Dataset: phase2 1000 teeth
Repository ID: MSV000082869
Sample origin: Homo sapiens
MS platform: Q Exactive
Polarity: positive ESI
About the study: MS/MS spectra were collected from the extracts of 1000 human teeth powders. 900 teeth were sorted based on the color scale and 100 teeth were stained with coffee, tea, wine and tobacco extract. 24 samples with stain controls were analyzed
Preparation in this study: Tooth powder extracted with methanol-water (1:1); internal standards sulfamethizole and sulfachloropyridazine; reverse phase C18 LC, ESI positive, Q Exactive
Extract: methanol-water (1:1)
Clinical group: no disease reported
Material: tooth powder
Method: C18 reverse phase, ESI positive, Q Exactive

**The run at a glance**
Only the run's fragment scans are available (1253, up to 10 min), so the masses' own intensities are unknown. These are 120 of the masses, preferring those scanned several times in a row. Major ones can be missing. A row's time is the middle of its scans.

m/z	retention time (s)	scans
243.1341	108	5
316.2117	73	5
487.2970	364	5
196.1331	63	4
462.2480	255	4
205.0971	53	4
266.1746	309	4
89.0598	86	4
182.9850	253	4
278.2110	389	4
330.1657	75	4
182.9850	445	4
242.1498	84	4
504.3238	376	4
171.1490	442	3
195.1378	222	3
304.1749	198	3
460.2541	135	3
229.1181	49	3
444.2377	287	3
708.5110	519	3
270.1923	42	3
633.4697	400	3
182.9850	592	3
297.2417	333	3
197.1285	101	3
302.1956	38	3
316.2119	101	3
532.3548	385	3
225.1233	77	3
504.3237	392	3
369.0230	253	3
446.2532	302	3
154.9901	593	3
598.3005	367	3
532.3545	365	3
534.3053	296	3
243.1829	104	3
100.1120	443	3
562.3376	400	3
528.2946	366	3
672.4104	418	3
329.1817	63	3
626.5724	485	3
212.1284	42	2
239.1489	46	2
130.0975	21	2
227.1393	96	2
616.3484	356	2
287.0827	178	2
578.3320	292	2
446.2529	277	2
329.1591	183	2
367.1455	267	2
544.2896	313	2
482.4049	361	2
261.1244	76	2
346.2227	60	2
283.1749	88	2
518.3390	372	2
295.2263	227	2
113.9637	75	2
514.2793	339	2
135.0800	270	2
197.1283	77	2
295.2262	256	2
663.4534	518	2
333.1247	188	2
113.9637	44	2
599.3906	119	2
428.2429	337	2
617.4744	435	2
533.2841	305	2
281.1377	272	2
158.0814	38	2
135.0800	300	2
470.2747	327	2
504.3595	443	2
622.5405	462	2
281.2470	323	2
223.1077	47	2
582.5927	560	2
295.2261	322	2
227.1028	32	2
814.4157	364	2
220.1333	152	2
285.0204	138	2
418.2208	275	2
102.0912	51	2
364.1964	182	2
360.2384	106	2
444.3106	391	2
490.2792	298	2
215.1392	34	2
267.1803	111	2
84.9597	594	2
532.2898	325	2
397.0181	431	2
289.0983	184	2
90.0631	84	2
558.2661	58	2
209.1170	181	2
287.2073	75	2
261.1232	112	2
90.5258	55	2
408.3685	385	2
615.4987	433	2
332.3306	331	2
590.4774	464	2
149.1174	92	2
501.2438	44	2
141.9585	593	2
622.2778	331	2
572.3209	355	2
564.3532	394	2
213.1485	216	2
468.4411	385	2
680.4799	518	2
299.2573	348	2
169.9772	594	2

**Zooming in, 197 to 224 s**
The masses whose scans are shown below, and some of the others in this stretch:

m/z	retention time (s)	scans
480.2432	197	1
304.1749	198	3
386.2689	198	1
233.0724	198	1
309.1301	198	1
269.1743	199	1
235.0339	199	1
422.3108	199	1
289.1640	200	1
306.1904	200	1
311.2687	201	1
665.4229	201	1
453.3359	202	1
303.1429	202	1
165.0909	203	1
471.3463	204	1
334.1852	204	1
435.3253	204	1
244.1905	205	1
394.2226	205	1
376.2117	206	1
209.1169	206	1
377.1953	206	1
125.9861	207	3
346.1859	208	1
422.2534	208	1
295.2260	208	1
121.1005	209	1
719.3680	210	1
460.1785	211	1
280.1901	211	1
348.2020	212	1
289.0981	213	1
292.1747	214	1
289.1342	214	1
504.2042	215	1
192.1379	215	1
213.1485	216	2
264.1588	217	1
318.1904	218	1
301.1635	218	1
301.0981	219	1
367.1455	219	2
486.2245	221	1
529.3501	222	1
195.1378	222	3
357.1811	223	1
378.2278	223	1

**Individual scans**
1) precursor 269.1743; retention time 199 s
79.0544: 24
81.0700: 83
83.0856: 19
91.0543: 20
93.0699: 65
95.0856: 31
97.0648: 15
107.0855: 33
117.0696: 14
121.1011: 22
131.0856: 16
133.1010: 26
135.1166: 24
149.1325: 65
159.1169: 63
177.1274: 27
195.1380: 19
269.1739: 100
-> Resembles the [M+H]+ spectrum of 1,4-dioxacyclohexadecane-5,16-dione (O=C1CCCCCCCCCCC(=O)OCCO1, m/z 257.1747); the precursor differs by +C. 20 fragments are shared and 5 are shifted. Likely C15H24O4, observed as [M+H]+. The link is tentative.
Peak formulas, by exact mass: 79.0544 C6H7+ | 81.0700 C6H9+ | 83.0856 C6H11+ | 91.0543 C7H7+ | 93.0699 C7H9+ | 95.0856 C7H11+ | 97.0648 C6H9O+ | 107.0855 C8H11+ | 117.0696 C9H9+ | 121.1011 C9H13+ | 131.0856 C10H11+ | 133.1010 C10H13+ | 135.1166 C10H15+ | 149.1325 C11H17+ | 159.1169 C12H15+ | 177.1274 C12H17O+ | 195.1380 C12H19O2+ | 269.1739 C15H25O4+ (precursor)

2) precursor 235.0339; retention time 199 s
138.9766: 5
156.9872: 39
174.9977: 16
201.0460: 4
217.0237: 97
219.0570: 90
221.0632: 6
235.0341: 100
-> Likely formula C12H11OPS ([M+H]+, ion C12H12OPS+).
Peak formulas, by exact mass: 156.9872 C6H6OPS+ | 235.0341 C12H12OPS+ (precursor)
Possible structures for C12H11OPS [M+H]+ (probability): OP(=S)(c1ccccc1)c1ccccc1 0.41 | OP1(S)(c2ccccc2)c2ccccc21 (in silico) 0.03 | other 0.56

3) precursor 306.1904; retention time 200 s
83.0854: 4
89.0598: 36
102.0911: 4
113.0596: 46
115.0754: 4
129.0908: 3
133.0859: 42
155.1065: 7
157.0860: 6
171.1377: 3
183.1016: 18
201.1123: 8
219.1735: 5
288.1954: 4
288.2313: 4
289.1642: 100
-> Best ion formula, uncertain: C14H28NO6+.
Peak formulas, by exact mass: 89.0598 C4H9O2+ | 113.0596 C6H9O2+ | 115.0754 C6H11O2+ | 133.0859 C6H13O3+ | 155.1065 C9H15O2+ | 157.0860 C8H13O3+ | 201.1123 C10H17O4+ | 289.1642 C14H25O6+

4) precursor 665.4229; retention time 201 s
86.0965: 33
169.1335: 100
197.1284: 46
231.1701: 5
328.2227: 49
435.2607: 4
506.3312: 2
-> Likely formula C33H56N6O8 ([M+H]+, ion C33H57N6O8+).
Peak formulas, by exact mass: 86.0965 C5H12N+ | 169.1335 C9H17N2O+ | 197.1284 C10H17N2O2+ | 231.1701 C11H23N2O3+ | 328.2227 C16H30N3O4+

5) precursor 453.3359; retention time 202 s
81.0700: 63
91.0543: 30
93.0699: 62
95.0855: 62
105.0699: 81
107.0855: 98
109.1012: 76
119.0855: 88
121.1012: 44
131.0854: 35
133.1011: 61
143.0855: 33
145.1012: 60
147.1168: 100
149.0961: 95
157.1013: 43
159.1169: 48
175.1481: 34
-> Formula only (level 4): ion C30H45O3+; adduct uncertain.
Peak formulas, by exact mass: 81.0700 C6H9+ | 91.0543 C7H7+ | 93.0699 C7H9+ | 95.0855 C7H11+ | 105.0699 C8H9+ | 107.0855 C8H11+ | 109.1012 C8H13+ | 119.0855 C9H11+ | 121.1012 C9H13+ | 131.0854 C10H11+ | 133.1011 C10H13+ | 143.0855 C11H11+ | 145.1012 C11H13+ | 147.1168 C11H15+ | 149.0961 C10H13O+ | 157.1013 C12H13+ | 159.1169 C12H15+ | 175.1481 C13H19+

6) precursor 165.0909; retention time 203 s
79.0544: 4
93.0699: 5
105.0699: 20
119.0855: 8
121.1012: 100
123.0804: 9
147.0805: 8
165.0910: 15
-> Composition C10H13O2+; not identified further.
Peak formulas, by exact mass: 93.0699 C7H9+ | 105.0699 C8H9+ | 119.0855 C9H11+ | 121.1012 C9H13+ | 123.0804 C8H11O+ | 147.0805 C10H11O+ | 165.0910 C10H13O2+ (precursor)

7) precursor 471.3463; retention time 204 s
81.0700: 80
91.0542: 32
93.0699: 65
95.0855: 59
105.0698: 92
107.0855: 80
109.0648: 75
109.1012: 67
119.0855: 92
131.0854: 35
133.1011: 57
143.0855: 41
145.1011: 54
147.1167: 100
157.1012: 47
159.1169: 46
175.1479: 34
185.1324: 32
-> Composition C30H47O4+; not identified further.
Peak formulas, by exact mass: 81.0700 C6H9+ | 91.0542 C7H7+ | 93.0699 C7H9+ | 95.0855 C7H11+ | 105.0698 C8H9+ | 107.0855 C8H11+ | 109.0648 C7H9O+ | 109.1012 C8H13+ | 119.0855 C9H11+ | 131.0854 C10H11+ | 133.1011 C10H13+ | 143.0855 C11H11+ | 145.1011 C11H13+ | 147.1167 C11H15+ | 157.1012 C12H13+ | 159.1169 C12H15+ | 175.1479 C13H19+ | 185.1324 C14H17+

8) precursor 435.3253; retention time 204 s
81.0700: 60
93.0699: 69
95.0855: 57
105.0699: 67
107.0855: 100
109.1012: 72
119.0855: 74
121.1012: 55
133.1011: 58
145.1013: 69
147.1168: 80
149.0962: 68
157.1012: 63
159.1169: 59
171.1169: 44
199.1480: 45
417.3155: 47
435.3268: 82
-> Composition C30H43O2+; not identified further.
Peak formulas, by exact mass: 81.0700 C6H9+ | 93.0699 C7H9+ | 95.0855 C7H11+ | 105.0699 C8H9+ | 107.0855 C8H11+ | 109.1012 C8H13+ | 119.0855 C9H11+ | 121.1012 C9H13+ | 133.1011 C10H13+ | 145.1013 C11H13+ | 147.1168 C11H15+ | 149.0962 C10H13O+ | 157.1012 C12H13+ | 159.1169 C12H15+ | 171.1169 C13H15+ | 199.1480 C15H19+ | 417.3155 C30H41O+ | 435.3268 C30H43O2+ (precursor)

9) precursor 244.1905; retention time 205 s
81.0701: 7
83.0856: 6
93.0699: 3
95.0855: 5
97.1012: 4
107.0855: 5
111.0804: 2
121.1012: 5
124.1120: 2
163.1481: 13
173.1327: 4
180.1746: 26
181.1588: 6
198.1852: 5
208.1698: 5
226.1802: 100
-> Likely formula C13H25NO3 ([M+H]+, ion C13H26NO3+). Class: Fatty Acyls.
Peak formulas, by exact mass: 81.0701 C6H9+ | 83.0856 C6H11+ | 95.0855 C7H11+ | 97.1012 C7H13+ | 107.0855 C8H11+ | 121.1012 C9H13+ | 163.1481 C12H19+ | 173.1327 C13H17+ | 180.1746 C12H22N+ | 181.1588 C12H21O+ | 198.1852 C12H24NO+ | 208.1698 C13H22NO+ | 226.1802 C13H24NO2+
Possible structures for C13H25NO3 [M+H]+ (probability): 13-amino-13-oxotridecanoic acid, NC(=O)CCCCCCCCCCCC(=O)O (in silico) 0.21 | other 0.79

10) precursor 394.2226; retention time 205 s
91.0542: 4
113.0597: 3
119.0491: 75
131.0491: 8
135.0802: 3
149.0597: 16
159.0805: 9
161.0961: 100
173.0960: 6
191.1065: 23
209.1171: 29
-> Composition C21H32NO6+; not identified further. Class: Benzene and substituted derivatives.
Peak formulas, by exact mass: 91.0542 C7H7+ | 119.0491 C8H7O+ | 131.0491 C9H7O+ | 149.0597 C9H9O2+ | 159.0805 C11H11O+ | 161.0961 C11H13O+ | 173.0960 C12H13O+ | 191.1065 C12H15O2+ | 209.1171 C12H17O3+

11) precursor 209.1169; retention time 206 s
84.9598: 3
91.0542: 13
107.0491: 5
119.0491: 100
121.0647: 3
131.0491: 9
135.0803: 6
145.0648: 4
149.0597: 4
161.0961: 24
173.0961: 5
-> Composition C12H17O3+; not identified further.
Peak formulas, by exact mass: 91.0542 C7H7+ | 107.0491 C7H7O+ | 119.0491 C8H7O+ | 131.0491 C9H7O+ | 135.0803 C9H11O+ | 145.0648 C10H9O+ | 149.0597 C9H9O2+ | 161.0961 C11H13O+ | 173.0961 C12H13O+

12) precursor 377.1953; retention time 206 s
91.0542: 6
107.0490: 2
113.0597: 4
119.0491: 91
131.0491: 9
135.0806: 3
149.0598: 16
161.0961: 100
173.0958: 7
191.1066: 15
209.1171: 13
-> Composition C21H29O6+; not identified further.
Peak formulas, by exact mass: 91.0542 C7H7+ | 113.0597 C6H9O2+ | 119.0491 C8H7O+ | 131.0491 C9H7O+ | 149.0598 C9H9O2+ | 161.0961 C11H13O+ | 173.0958 C12H13O+ | 191.1066 C12H15O2+ | 209.1171 C12H17O3+

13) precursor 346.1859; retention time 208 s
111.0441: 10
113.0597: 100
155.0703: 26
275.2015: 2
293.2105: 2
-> Likely formula C16H24O7 ([M+NH4]+, ion C16H28NO7+).
Peak formulas, by exact mass: 111.0441 C6H7O2+ | 113.0597 C6H9O2+ | 155.0703 C8H11O3+

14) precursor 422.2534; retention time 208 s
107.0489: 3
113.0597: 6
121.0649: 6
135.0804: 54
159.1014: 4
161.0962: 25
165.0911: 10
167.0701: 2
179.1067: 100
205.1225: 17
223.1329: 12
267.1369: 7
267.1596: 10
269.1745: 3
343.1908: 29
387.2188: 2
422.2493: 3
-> Likely formula C23H32O6 ([M+NH4]+, ion C23H36NO6+).
Peak formulas, by exact mass: 113.0597 C6H9O2+ | 121.0649 C8H9O+ | 135.0804 C9H11O+ | 161.0962 C11H13O+ | 165.0911 C10H13O2+ | 179.1067 C11H15O2+ | 205.1225 C13H17O2+ | 223.1329 C13H19O3+ | 267.1596 C15H23O4+ | 343.1908 C21H27O4+ | 422.2493 C23H36NO6+ (precursor)
Possible structures for C23H32O6 [M+NH4]+ (probability): CC(C)(c1ccc(OCCO)cc1)c1ccc(OCCOCCOCCO)cc1 (in silico) 0.08 | CC(C)(c1ccc(OCCOCCO)cc1)c1ccc(OCCOCCO)cc1 0.04 | CC(O)OCCOc1ccc(C(C)(C)c2ccc(OCCOC(C)O)cc2)cc1 0.03 | other 0.85

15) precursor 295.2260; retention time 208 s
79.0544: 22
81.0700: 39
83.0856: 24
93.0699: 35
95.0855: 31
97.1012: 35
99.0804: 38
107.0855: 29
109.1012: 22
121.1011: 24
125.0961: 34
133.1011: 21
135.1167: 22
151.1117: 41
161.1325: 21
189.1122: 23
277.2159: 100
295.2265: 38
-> Likely formula C18H30O3 ([M+H]+, ion C18H31O3+).
Peak formulas, by exact mass: 79.0544 C6H7+ | 81.0700 C6H9+ | 83.0856 C6H11+ | 93.0699 C7H9+ | 95.0855 C7H11+ | 97.1012 C7H13+ | 99.0804 C6H11O+ | 107.0855 C8H11+ | 109.1012 C8H13+ | 121.1011 C9H13+ | 125.0961 C8H13O+ | 133.1011 C10H13+ | 135.1167 C10H15+ | 151.1117 C10H15O+ | 161.1325 C12H17+ | 277.2159 C18H29O2+ | 295.2265 C18H31O3+ (precursor)

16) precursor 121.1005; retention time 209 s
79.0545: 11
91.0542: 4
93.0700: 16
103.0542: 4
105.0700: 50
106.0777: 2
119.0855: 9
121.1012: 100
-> Composition C9H13+; not identified further.
Peak formulas, by exact mass: 79.0545 C6H7+ | 91.0542 C7H7+ | 93.0700 C7H9+ | 105.0700 C8H9+ | 121.1012 C9H13+ (precursor)

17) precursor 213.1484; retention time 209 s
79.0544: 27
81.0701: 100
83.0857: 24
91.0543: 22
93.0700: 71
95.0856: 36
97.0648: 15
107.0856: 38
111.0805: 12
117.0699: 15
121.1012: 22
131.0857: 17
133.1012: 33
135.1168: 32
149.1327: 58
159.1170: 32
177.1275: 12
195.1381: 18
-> Composition C12H21O3+; not identified further.
Peak formulas, by exact mass: 79.0544 C6H7+ | 81.0701 C6H9+ | 83.0857 C6H11+ | 91.0543 C7H7+ | 93.0700 C7H9+ | 95.0856 C7H11+ | 97.0648 C6H9O+ | 107.0856 C8H11+ | 111.0805 C7H11O+ | 117.0699 C9H9+ | 121.1012 C9H13+ | 131.0857 C10H11+ | 133.1012 C10H13+ | 135.1168 C10H15+ | 149.1327 C11H17+ | 159.1170 C12H15+ | 177.1275 C12H17O+ | 195.1381 C12H19O2+

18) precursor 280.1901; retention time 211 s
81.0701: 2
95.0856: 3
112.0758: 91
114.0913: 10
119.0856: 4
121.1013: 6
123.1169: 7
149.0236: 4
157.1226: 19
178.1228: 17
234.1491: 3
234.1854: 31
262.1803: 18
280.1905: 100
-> Composition C16H26NO3+; not identified further.
Peak formulas, by exact mass: 112.0758 C6H10NO+ | 114.0913 C6H12NO+ | 119.0856 C9H11+ | 121.1013 C9H13+ | 123.1169 C9H15+ | 157.1226 C9H17O2+ | 178.1228 C11H16NO+ | 234.1854 C15H24NO+ | 262.1803 C16H24NO2+ | 280.1905 C16H26NO3+ (precursor)

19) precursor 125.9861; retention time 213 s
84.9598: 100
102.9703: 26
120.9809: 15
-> Likely calcium adduct ion: CaC3H4NO2+.

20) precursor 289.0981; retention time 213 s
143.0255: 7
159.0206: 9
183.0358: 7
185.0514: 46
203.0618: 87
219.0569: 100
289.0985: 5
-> Candidate ion formulas, none certain: C16H18O3P+ 0.73. The first would be C16H17O3P as [M+H]+.

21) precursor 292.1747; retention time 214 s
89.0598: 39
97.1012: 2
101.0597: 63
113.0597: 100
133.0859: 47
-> Best ion formula, uncertain: C13H26NO6+.
Peak formulas, by exact mass: 89.0598 C4H9O2+ | 101.0597 C5H9O2+ | 113.0597 C6H9O2+ | 133.0859 C6H13O3+

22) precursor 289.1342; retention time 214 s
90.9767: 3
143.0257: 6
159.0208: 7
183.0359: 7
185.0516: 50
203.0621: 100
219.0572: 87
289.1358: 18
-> Candidate ion formulas, none certain: C16H18FN2O2+ 0.25; C17H22O2P+ 0.21.

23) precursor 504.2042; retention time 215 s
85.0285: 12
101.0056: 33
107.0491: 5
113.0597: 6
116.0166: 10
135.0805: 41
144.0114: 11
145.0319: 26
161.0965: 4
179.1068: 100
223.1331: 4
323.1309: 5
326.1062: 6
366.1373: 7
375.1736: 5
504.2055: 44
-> Candidate ion formulas, none certain: C26H34NO7S+ 0.42. Small ions: 135.0805 C9H11O+, 113.0597 C6H9O2+, 85.0285 C4H5O2+.

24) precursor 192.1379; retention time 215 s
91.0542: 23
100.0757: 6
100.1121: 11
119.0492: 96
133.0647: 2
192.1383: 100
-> [M+H]+ of C12H17NO: DEET, CCN(CC)C(=O)c1cccc(C)c1.
Peak formulas, by exact mass: 91.0542 C7H7+ | 100.0757 C5H10NO+ | 100.1121 C6H14N+ | 119.0492 C8H7O+ | 192.1383 C12H18NO+ (precursor)
Possible structures for C12H17NO [M+H]+ (probability): DEET, CCN(CC)C(=O)c1cccc(C)c1 0.92 | other 0.08

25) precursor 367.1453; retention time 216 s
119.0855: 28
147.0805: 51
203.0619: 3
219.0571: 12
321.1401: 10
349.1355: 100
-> Candidate ion formulas, none certain: C23H24ClO2+ 0.82; C21H20FN2O3+ 0.10. If C23H24ClO2+: fragments: 349.1355 C23H22ClO+, 321.1401 C22H22Cl+, 219.0571 C13H12ClO+, 147.0805 C10H11O+, 119.0855 C9H11+. Mass differences fit H2O to 349.1355.

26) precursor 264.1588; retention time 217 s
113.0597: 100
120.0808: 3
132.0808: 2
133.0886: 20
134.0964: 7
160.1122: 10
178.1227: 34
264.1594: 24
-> Composition C15H22NO3+; not identified further.
Peak formulas, by exact mass: 113.0597 C6H9O2+ | 134.0964 C9H12N+ | 160.1122 C11H14N+ | 178.1227 C11H16NO+ | 264.1594 C15H22NO3+ (precursor)

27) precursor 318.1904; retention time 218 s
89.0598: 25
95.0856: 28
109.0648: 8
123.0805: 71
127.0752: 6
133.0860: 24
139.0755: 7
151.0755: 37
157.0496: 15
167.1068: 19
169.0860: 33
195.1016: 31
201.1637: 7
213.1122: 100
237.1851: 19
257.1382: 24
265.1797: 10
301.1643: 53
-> Likely formula C15H24O6 ([M+NH4]+, ion C15H28NO6+).
Peak formulas, by exact mass: 89.0598 C4H9O2+ | 95.0856 C7H11+ | 109.0648 C7H9O+ | 123.0805 C8H11O+ | 127.0752 C7H11O2+ | 133.0860 C6H13O3+ | 139.0755 C8H11O2+ | 151.0755 C9H11O2+ | 157.0496 C7H9O4+ | 167.1068 C10H15O2+ | 169.0860 C9H13O3+ | 213.1122 C11H17O4+ | 257.1382 C13H21O5+ | 301.1643 C15H25O6+

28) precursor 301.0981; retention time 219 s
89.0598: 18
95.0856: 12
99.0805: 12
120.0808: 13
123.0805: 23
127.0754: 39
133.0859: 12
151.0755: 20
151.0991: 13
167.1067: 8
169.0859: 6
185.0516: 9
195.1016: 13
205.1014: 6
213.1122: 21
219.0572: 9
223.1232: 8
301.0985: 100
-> Small ions: 123.0805 C8H11O+, 120.0808 C8H10N+, 99.0805 C6H11O+, 95.0856 C7H11+, 89.0598 C4H9O2+.

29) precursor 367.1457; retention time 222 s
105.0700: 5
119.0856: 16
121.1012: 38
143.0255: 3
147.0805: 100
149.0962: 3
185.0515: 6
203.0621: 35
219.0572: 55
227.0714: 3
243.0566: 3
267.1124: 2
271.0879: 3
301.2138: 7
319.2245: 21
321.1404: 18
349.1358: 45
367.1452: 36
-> Candidate ion formulas, none certain: C23H24ClO2+ 0.29; C22H24O3P+ 0.13. Mass differences fit H2O to 349.1358, CH2O2 to 321.1404. Small ions: 121.1012 C9H13+, 119.0856 C9H11+.

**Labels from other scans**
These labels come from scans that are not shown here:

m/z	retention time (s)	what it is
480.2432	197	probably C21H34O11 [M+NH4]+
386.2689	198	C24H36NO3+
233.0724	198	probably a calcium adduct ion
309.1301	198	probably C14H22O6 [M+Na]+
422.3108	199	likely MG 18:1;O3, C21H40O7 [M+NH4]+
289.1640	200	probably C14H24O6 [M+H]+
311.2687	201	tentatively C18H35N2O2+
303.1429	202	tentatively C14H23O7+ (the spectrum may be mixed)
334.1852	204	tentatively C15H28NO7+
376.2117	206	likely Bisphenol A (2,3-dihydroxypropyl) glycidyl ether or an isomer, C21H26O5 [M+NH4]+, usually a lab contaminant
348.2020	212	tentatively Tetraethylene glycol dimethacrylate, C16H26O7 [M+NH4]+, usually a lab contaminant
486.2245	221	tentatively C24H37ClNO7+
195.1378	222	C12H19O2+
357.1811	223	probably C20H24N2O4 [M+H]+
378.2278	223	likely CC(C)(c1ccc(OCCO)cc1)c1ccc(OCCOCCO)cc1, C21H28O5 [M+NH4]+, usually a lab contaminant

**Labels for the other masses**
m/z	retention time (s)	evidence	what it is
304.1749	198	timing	probably [M+NH4]+ of the molecule that gives 309.1301 (C14H22O6)
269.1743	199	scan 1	probably C15H24O4 [M+H]+
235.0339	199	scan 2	probably C12H11OPS [M+H]+
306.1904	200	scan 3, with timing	probably [M+NH4]+ of the molecule that gives 289.1640 (C14H24O6)
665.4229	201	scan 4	probably C33H56N6O8 [M+H]+
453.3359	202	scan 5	C30H45O3+
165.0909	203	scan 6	C10H13O2+
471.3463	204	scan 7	C30H47O4+
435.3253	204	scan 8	C30H43O2+
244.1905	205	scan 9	probably C13H25NO3 [M+H]+
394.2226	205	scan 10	C21H32NO6+
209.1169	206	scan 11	C12H17O3+
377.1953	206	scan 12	C21H29O6+
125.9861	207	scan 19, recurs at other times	probably a calcium adduct ion (perhaps background, or a peak's tail)
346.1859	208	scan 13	probably C16H24O7 [M+NH4]+
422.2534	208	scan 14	probably C23H32O6 [M+NH4]+, in a PEG-type series, so probably a contaminant
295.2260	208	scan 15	probably C18H30O3 [M+H]+
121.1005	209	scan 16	C9H13+
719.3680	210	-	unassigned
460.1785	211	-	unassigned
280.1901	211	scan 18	C16H26NO3+
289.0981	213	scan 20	unassigned
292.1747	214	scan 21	tentatively C13H26NO6+
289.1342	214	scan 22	unassigned
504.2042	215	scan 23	unassigned
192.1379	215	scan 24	DEET, C12H17NO [M+H]+
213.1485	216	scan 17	C12H21O3+
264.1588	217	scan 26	C15H22NO3+
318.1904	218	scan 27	probably C15H24O6 [M+NH4]+
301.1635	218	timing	probably [M+H]+ of the molecule that gives 318.1904 (C15H24O6)
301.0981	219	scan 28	unassigned
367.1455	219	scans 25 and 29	unassigned
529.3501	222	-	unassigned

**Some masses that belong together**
- At 198 s, 2 masses probably come from one molecule, C14H22O6: 309.1301 [M+Na]+ and 304.1749 [M+NH4]+.
- At 200 s, 2 masses probably come from one molecule, C14H24O6: 289.1640 [M+H]+ and 306.1904 [M+NH4]+.
- At 218 s, 2 masses probably come from one molecule, C15H24O6: 318.1904 [M+NH4]+ and 301.1635 [M+H]+.